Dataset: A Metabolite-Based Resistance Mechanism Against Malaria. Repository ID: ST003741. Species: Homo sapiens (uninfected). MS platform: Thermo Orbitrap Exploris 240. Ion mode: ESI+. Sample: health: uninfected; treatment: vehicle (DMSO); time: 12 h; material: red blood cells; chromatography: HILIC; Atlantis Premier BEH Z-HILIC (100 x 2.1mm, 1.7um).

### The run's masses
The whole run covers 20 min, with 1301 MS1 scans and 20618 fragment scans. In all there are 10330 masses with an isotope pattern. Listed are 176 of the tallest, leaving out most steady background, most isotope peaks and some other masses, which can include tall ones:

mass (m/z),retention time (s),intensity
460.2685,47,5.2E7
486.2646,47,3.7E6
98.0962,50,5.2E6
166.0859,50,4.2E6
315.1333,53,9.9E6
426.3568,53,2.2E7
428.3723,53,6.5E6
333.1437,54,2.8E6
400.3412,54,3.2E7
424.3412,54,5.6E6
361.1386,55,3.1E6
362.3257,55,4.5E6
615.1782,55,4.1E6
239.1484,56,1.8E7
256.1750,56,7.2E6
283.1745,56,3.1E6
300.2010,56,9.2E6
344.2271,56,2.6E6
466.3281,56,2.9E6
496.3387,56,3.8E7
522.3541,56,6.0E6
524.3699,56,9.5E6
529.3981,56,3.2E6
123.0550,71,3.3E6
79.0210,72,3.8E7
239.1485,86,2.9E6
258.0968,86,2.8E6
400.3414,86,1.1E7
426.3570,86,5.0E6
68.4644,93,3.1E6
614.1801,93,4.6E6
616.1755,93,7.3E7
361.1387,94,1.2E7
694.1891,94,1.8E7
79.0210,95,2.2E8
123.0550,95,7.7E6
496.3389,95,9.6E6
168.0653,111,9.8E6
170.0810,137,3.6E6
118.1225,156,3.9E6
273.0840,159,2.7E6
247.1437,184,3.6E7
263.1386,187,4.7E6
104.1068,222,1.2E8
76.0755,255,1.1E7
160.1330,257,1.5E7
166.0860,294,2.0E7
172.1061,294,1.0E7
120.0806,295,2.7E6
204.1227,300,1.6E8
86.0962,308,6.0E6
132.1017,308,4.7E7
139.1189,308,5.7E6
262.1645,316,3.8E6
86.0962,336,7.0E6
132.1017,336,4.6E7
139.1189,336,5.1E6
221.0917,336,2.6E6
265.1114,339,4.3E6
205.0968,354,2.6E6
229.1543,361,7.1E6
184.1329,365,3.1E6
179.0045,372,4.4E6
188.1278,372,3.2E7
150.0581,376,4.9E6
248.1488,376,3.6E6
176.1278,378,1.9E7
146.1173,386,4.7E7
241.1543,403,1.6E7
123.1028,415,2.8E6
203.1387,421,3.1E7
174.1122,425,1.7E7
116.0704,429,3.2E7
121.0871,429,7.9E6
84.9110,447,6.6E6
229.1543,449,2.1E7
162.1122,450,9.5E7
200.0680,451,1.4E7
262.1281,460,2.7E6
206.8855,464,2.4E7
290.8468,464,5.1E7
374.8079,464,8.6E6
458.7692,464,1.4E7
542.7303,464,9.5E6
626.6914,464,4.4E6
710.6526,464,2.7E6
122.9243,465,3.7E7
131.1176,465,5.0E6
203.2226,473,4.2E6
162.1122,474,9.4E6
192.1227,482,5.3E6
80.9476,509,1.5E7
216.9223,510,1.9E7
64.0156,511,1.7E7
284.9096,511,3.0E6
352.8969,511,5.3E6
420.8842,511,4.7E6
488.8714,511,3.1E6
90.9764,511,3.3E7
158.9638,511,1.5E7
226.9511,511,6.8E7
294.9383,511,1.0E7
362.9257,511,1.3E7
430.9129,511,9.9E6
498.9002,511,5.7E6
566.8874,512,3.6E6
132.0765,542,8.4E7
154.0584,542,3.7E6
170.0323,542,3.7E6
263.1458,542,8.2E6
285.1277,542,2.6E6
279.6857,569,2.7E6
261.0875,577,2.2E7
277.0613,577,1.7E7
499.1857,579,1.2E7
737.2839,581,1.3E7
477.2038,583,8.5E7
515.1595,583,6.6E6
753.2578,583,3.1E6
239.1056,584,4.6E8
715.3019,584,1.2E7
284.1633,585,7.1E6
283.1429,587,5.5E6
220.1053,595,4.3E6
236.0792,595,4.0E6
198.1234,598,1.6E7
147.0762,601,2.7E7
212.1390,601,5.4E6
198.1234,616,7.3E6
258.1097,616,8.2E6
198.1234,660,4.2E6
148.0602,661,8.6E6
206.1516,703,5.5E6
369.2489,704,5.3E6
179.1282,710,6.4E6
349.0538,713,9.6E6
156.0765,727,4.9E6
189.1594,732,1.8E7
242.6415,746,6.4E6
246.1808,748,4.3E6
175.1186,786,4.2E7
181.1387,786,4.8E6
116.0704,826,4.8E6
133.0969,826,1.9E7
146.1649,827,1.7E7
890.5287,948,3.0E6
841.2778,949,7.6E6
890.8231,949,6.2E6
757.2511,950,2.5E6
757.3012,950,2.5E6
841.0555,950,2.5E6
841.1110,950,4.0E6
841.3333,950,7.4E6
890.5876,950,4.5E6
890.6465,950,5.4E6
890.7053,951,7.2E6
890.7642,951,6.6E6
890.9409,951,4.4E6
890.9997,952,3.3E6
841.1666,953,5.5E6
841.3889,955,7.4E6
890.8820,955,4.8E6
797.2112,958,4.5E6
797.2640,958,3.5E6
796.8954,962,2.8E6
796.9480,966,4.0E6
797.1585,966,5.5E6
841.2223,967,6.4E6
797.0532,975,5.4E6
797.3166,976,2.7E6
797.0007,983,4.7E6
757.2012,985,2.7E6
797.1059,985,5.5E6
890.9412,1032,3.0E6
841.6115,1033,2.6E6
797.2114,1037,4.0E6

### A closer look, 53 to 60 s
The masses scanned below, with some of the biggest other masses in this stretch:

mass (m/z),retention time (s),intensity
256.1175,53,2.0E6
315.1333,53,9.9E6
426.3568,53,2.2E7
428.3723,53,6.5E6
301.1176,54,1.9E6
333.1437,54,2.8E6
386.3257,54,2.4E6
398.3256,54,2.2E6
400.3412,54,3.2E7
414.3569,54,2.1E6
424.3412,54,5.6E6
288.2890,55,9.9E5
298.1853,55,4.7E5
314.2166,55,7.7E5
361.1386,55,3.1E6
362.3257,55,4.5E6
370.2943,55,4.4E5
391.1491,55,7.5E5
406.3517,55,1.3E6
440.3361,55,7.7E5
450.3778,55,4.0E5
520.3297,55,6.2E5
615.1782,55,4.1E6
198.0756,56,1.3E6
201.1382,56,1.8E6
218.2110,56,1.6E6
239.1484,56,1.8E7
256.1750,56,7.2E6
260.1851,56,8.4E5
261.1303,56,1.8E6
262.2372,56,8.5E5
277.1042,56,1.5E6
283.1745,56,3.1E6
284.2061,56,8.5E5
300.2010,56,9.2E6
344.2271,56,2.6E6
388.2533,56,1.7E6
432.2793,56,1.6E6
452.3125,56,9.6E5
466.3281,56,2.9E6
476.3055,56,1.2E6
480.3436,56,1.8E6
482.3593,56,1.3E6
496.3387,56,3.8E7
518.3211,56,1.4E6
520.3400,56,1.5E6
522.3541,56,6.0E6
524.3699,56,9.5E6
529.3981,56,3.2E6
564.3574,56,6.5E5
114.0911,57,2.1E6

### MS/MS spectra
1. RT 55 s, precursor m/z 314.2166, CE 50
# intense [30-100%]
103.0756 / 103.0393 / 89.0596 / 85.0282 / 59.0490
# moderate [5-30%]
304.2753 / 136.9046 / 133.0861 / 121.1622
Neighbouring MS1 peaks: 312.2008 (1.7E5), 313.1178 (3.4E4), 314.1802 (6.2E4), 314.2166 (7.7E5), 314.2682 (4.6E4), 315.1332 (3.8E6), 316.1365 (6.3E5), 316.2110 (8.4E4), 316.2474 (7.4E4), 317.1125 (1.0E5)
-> Likely formula C13H28O7 ([M+NH4]+, ion C13H32NO7+). Class: Organooxygen compounds.
Assigned peaks:
  59.0490 = C3H7O+
  85.0282 = C4H5O2+
  89.0596 = C4H9O2+
  103.0393 = C4H7O3+
  103.0756 = C5H11O2+
  133.0861 = C6H13O3+
Chance of each structure for C13H28O7 [M+NH4]+:
  hexaethylene glycol monomethyl ether, COCCOCCOCCOCCOCCOCCO (43%)
  COCCOCCOCCOCCOCC(OC)OC (in silico) (5%)
  something else (52%)

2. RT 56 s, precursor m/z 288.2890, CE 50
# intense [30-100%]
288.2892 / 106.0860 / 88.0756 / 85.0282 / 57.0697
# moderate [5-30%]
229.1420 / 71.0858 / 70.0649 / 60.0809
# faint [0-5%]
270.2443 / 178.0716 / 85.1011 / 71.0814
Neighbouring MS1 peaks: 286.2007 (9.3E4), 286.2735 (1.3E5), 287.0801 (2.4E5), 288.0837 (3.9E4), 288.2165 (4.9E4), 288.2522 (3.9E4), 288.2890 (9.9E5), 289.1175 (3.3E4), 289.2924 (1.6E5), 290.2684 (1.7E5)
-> The ion is C17H38NO2+.
Assigned peaks:
  57.0697 = C4H9+
  71.0858 = C5H11+
  85.1011 = C6H13+
  288.2892 = C17H38NO2+ precursor

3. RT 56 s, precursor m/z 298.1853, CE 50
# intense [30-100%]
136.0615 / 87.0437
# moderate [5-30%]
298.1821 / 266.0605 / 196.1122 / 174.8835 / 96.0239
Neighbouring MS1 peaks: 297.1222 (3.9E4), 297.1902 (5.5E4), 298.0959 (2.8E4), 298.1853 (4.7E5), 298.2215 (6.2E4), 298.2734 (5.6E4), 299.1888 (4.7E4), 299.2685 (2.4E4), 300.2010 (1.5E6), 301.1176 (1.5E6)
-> Ion formula probably C12H28NO7+. A better scan would help confirm this.

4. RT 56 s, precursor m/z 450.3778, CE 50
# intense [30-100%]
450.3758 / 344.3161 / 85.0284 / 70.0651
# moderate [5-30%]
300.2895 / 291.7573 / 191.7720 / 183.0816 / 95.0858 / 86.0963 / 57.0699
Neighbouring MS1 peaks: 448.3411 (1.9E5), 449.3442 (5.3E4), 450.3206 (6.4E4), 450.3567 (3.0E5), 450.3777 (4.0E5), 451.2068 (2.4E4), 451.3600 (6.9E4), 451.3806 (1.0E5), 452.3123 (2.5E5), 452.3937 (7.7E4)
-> Ion formula probably C24H52NO6+.
Assigned peaks:
  57.0699 = C4H9+
  70.0651 = C4H8N+
  85.0284 = C4H5O2+
  86.0963 = C5H12N+
  95.0858 = C7H11+
  300.2895 = C18H38NO2+ (loss of C6H14O4)
  344.3161 = C20H42NO3+ (loss of C4H10O3)
  450.3758 = C24H52NO6+ precursor

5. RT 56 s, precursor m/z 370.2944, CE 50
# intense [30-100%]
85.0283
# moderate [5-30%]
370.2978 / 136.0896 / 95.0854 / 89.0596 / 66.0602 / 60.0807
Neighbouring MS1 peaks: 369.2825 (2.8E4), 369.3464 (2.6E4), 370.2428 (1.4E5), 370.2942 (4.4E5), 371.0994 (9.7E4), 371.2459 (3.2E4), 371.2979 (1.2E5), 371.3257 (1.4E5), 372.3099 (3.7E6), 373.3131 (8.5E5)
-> The ion is C21H40NO4+. Class: Fatty Acyls.
Assigned peaks:
  60.0807 = C3H10N+
  85.0283 = C4H5O2+
  95.0854 = C7H11+
  370.2978 = C21H40NO4+ precursor

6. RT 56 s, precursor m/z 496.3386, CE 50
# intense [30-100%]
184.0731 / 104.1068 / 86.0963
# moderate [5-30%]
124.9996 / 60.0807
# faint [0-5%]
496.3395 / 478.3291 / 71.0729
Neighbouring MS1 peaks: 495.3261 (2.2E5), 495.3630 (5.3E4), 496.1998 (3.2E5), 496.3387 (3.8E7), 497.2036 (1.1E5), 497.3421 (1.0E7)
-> Lipid: LPC 16:0 (C24H50NO7P, [M+H]+). The spectrum gives chain length, not branching or attachment site.
Assigned peaks:
  60.0807 = C3H10N+
  86.0963 = C5H12N+
  104.1068 = C5H14NO+
  124.9996 = C2H6O4P+
  184.0731 = C5H15NO4P+
  478.3291 = C24H49NO6P+ (loss of H2O)
  496.3395 = C24H51NO7P+ precursor

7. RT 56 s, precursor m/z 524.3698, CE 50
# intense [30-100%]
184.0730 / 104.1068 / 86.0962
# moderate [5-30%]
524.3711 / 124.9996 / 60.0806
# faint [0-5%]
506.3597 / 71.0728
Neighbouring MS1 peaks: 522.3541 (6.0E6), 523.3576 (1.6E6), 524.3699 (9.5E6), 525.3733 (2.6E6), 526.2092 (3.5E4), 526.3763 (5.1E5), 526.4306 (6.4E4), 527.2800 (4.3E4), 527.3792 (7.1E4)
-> [M+H]+ of LPC 18:0, C26H54NO7P (rule-based lipid annotation). The spectrum gives chain length, not branching or attachment site.
Assigned peaks:
  60.0806 = C3H10N+
  86.0962 = C5H12N+
  104.1068 = C5H14NO+
  124.9996 = C2H6O4P+
  184.0730 = C5H15NO4P+
  506.3597 = C26H53NO6P+ (loss of H2O)
  524.3711 = C26H55NO7P+ precursor

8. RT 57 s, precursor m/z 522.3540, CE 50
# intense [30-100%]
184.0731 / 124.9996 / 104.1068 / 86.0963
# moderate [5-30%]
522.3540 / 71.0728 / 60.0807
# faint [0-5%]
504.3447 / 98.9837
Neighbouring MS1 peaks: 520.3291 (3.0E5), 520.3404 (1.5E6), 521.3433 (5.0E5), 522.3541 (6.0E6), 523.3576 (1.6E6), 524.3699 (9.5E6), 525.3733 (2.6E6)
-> Lipid: LPC 18:1 (C26H52NO7P, [M+H]+). The chain is known only by its carbons and double bonds.
Assigned peaks:
  60.0807 = C3H10N+
  86.0963 = C5H12N+
  98.9837 = H4O4P+
  104.1068 = C5H14NO+
  124.9996 = C2H6O4P+
  184.0731 = C5H15NO4P+
  504.3447 = C26H51NO6P+ (loss of H2O)
  522.3540 = C26H53NO7P+ precursor

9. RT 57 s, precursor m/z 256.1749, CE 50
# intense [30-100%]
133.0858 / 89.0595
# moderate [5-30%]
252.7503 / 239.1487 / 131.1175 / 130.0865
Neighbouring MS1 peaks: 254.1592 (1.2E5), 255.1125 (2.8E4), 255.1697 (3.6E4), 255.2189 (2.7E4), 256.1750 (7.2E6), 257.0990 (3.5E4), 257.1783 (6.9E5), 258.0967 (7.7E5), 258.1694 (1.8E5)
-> [M+NH4]+ of C10H22O6, probably pentaethylene glycol, OCCOCCOCCOCCOCCO.
Assigned peaks:
  89.0595 = C4H9O2+ (*CCOCCO)
  133.0858 = C6H13O3+ (*CCOCCOCCO)
  239.1487 = C10H23O6+ (loss of NH3)
Chance of each structure for C10H22O6 [M+NH4]+:
  pentaethylene glycol, OCCOCCOCCOCCOCCO (89%)
  something else (11%)

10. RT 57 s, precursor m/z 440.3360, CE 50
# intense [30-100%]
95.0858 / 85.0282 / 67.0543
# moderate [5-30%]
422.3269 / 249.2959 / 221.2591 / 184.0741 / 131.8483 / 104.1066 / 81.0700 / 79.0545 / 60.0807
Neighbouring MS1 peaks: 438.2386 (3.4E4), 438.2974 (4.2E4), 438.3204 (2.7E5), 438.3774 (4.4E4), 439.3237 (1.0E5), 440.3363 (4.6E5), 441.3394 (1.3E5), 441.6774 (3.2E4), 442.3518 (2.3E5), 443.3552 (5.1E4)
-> Fragments are those of a acylcarnitine. Mass fits CAR 18:2;O, C25H45NO5, as [M+H]+. The places of the oxygens and of any double bond are not determined.
Assigned peaks:
  60.0807 = C3H10N+
  67.0543 = C5H7+
  79.0545 = C6H7+
  81.0700 = C6H9+
  85.0282 = C4H5O2+
  95.0858 = C7H11+
  104.1066 = C5H14NO+
  422.3269 = C25H44NO4+ (loss of H2O)

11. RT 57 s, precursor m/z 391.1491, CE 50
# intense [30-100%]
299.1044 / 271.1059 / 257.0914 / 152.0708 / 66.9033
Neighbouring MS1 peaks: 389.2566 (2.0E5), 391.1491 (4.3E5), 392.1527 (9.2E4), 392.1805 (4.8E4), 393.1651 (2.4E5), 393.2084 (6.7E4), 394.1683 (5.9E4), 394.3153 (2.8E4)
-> The ion is C19H23N2O7+. A better scan would help confirm this.

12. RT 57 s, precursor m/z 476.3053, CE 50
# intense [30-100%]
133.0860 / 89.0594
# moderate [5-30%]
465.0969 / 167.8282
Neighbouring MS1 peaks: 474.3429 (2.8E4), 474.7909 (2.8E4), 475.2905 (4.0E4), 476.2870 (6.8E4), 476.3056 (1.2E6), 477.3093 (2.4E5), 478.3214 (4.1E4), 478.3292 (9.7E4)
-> [M+NH4]+ of C20H42O11, probably decaethylene glycol, OCCOCCOCCOCCOCCOCCOCCOCCOCCOCCO. Class: Organooxygen compounds.
Assigned peaks:
  89.0594 = C4H9O2+ (*CCOCCO)
  133.0860 = C6H13O3+ (*CCOCCOCCO)
Chance of each structure for C20H42O11 [M+NH4]+:
  decaethylene glycol, OCCOCCOCCOCCOCCOCCOCCOCCOCCOCCO (83%)
  something else (17%)

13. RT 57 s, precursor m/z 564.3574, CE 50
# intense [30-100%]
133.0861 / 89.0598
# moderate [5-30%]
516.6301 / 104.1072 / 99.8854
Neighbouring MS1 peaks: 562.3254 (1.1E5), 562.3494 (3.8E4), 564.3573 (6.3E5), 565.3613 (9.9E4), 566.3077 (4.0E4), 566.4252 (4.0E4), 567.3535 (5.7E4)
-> Ion formula probably C24H54NO13+. Class: Organooxygen compounds.
Assigned peaks:
  89.0598 = C4H9O2+
  133.0861 = C6H13O3+

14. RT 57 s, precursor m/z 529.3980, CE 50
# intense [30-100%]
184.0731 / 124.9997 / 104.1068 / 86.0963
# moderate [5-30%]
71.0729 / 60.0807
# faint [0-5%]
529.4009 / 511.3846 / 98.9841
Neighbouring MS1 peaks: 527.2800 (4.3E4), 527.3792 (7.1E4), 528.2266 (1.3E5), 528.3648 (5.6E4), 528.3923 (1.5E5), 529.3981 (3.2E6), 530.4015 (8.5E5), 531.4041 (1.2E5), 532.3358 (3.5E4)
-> By mass alone: 104.1068 C5H14NO+, 86.0963 C5H12N+, 60.0807 C3H10N+. Ranked ion formulas (unconfirmed): C25H58N2O7P+, score 0.48. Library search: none.

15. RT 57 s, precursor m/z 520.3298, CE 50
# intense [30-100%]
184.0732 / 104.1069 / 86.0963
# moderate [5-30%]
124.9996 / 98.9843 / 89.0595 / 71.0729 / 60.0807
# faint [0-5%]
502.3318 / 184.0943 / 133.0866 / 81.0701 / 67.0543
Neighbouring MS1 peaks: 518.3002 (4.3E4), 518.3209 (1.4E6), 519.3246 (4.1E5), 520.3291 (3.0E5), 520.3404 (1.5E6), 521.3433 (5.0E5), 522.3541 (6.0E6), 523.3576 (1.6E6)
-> By mass alone: 104.1069 C5H14NO+, 89.0595 C4H9O2+, 86.0963 C5H12N+, 60.0807 C3H10N+. No formula scored well. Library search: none. The spectrum may be mixed.

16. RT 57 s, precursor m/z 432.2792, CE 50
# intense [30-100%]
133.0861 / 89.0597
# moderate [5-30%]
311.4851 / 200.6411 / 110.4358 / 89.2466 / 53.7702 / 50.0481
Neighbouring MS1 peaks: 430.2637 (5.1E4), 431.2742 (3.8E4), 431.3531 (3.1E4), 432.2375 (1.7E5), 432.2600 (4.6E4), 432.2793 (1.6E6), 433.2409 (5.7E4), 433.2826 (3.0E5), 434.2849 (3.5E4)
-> Ion formula probably C18H42NO10+.
Assigned peaks:
  89.0597 = C4H9O2+
  133.0861 = C6H13O3+

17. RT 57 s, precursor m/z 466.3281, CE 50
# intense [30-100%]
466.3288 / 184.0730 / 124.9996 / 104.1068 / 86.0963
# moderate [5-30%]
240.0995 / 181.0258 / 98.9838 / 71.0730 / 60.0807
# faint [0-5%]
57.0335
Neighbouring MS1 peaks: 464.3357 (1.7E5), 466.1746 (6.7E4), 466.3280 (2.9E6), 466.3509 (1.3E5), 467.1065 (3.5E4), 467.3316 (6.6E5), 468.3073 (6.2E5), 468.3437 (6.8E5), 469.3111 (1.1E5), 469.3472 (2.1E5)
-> Lipid LPC O-15:1 (C23H48NO6P, [M+H]+); chains and positions are not fixed.
Assigned peaks:
  60.0807 = C3H10N+
  86.0963 = C5H12N+
  98.9838 = H4O4P+
  104.1068 = C5H14NO+
  124.9996 = C2H6O4P+
  181.0258 = C5H10O5P+
  184.0730 = C5H15NO4P+
  240.0995 = C8H19NO5P+
  466.3288 = C23H49NO6P+ precursor

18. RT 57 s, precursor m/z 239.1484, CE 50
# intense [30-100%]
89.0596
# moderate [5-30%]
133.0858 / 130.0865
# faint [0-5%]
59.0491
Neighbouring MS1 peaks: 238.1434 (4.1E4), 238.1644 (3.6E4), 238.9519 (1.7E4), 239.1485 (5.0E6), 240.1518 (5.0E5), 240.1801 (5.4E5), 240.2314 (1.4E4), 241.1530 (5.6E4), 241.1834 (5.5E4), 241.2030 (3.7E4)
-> Comes out with scan 9, and together they fit one molecule, C10H22O6, as [M+NH4]+ there and [M+H]+ here. So this ion is probably C10H23O6+.
Assigned peaks:
  59.0491 = C3H7O+ (loss of C7H16O5)
  89.0596 = C4H9O2+ (loss of C6H14O4)
  133.0858 = C6H13O3+ (loss of C4H10O3)

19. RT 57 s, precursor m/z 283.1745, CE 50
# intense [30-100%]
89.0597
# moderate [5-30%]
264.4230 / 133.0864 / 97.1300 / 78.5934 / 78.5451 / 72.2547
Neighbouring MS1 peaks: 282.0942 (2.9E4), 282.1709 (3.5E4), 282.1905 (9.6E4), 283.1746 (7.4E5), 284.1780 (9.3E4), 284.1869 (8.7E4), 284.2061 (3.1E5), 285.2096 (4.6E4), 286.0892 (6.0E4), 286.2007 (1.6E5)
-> [M+H]+ of C12H26O7; a weak lead is Hexaethylene glycol, OCCOCCOCCOCCOCCOCCO or something close to it.
Assigned peaks:
  89.0597 = C4H9O2+ (loss of C8H18O5)
  133.0864 = C6H13O3+ (loss of C6H14O4)
Chance of each structure for C12H26O7 [M+H]+:
  Hexaethylene glycol, OCCOCCOCCOCCOCCOCCO (49%)
  something else (51%)

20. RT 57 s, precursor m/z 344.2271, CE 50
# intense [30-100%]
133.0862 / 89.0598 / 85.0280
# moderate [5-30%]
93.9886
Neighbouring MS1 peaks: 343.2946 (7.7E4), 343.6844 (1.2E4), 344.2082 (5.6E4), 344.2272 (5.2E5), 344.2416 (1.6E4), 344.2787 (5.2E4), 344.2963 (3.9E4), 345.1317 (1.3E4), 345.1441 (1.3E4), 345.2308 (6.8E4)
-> Best structure, with high confidence: heptaethylene glycol, OCCOCCOCCOCCOCCOCCOCCO (C14H30O8, [M+NH4]+).
Assigned peaks:
  85.0280 = C4H5O2+
  89.0598 = C4H9O2+ (*CCOCCO)
  133.0862 = C6H13O3+ (*CCOCCOCCO)
Chance of each structure for C14H30O8 [M+NH4]+:
  heptaethylene glycol, OCCOCCOCCOCCOCCOCCOCCO (96%)
  something else (4%)

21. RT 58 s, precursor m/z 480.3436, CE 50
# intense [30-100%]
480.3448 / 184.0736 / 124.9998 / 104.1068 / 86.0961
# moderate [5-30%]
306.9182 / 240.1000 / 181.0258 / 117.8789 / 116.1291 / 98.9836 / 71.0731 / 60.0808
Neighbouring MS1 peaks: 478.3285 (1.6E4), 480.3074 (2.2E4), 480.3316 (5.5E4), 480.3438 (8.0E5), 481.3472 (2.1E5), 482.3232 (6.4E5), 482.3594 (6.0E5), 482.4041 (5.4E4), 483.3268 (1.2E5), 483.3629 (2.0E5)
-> Likely formula C24H50NO6P ([M+H]+, ion C24H51NO6P+). Class: Glycerophospholipids.
Assigned peaks:
  60.0808 = C3H10N+
  86.0961 = C5H12N+
  98.9836 = H4O4P+
  104.1068 = C5H14NO+
  124.9998 = C2H6O4P+
  181.0258 = C5H10O5P+
  184.0736 = C5H15NO4P+
  240.1000 = C8H19NO5P+
  480.3448 = C24H51NO6P+ precursor

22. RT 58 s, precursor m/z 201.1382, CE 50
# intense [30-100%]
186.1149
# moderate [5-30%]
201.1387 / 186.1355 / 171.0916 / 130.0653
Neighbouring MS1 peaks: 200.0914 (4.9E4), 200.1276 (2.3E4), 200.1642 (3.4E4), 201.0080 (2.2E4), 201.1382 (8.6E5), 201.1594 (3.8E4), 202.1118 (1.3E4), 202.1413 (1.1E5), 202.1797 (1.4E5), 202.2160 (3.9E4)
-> Likely formula C13H16N2 ([M+H]+, ion C13H17N2+).
Assigned peaks:
  130.0653 = C9H8N+ (loss of C4H9N)
  171.0916 = C11H11N2+ (loss of C2H6)
  186.1149 = C12H14N2+•
  201.1387 = C13H17N2+ precursor

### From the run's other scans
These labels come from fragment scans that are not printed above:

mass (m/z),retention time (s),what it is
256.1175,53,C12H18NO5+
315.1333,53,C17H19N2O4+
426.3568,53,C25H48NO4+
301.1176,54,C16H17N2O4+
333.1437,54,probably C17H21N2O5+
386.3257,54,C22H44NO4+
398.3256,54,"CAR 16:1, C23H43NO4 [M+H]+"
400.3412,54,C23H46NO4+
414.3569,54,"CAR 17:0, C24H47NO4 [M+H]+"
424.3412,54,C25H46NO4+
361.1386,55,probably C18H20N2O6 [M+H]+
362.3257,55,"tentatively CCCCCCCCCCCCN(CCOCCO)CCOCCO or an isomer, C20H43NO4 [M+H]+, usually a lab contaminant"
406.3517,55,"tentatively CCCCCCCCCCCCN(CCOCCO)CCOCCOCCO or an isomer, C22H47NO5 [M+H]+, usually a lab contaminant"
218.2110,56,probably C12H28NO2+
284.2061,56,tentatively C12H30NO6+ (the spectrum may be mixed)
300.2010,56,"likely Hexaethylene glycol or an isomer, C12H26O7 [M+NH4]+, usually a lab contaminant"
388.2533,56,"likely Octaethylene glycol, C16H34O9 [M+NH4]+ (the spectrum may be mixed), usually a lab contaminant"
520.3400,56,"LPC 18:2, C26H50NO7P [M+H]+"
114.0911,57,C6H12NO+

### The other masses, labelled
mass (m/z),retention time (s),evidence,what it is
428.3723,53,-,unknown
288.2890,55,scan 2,C17H38NO2+
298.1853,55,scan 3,tentatively C12H28NO7+
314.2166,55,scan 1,probably C13H28O7 [M+NH4]+
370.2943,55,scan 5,C21H40NO4+
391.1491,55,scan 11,probably C19H23N2O7+
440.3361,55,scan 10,"CAR 18:2;O, C25H45NO5 [M+H]+"
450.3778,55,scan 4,tentatively C24H52NO6+
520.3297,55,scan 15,unknown
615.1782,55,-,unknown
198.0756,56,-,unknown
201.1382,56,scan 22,probably C13H16N2 [M+H]+
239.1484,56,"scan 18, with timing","probably [M+H]+ of the molecule that gives 256.1750 (likely pentaethylene glycol), usually a lab contaminant"
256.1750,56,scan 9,"likely pentaethylene glycol, C10H22O6 [M+NH4]+, usually a lab contaminant"
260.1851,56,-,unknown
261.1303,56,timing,"probably [M+Na]+ of the molecule that gives 256.1750 (likely pentaethylene glycol), usually a lab contaminant"
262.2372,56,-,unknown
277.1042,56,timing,"probably [M+K]+ of the molecule that gives 256.1750 (likely pentaethylene glycol), usually a lab contaminant"
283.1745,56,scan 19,"tentatively Hexaethylene glycol or an isomer, C12H26O7 [M+H]+, usually a lab contaminant"
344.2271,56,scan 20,"heptaethylene glycol, C14H30O8 [M+NH4]+, usually a lab contaminant"
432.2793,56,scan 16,"tentatively C18H42NO10+, in a PEG-type series, so probably a contaminant"
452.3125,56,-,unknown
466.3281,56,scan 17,"LPC O-15:1, C23H48NO6P [M+H]+"
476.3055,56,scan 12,"likely decaethylene glycol, C20H42O11 [M+NH4]+, usually a lab contaminant"
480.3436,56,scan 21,probably C24H50NO6P [M+H]+
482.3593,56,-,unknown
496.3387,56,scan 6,"LPC 16:0, C24H50NO7P [M+H]+"
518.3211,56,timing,probably [M+Na]+ of the molecule that gives 496.3387 (LPC 16:0)
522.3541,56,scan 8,"LPC 18:1, C26H52NO7P [M+H]+"
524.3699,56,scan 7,"LPC 18:0, C26H54NO7P [M+H]+"
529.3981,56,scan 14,unknown
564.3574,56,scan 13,tentatively C24H54NO13+

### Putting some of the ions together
- At 56 s, 2 masses probably come from one molecule, LPC 16:0 (C24H50NO7P): 496.3387 [M+H]+ and 518.3211 [M+Na]+.
- At 56 s, 4 masses probably come from one molecule, likely pentaethylene glycol (C10H22O6), usually a lab contaminant: 256.1750 [M+NH4]+, 239.1484 [M+H]+, 261.1303 [M+Na]+ and 277.1042 [M+K]+.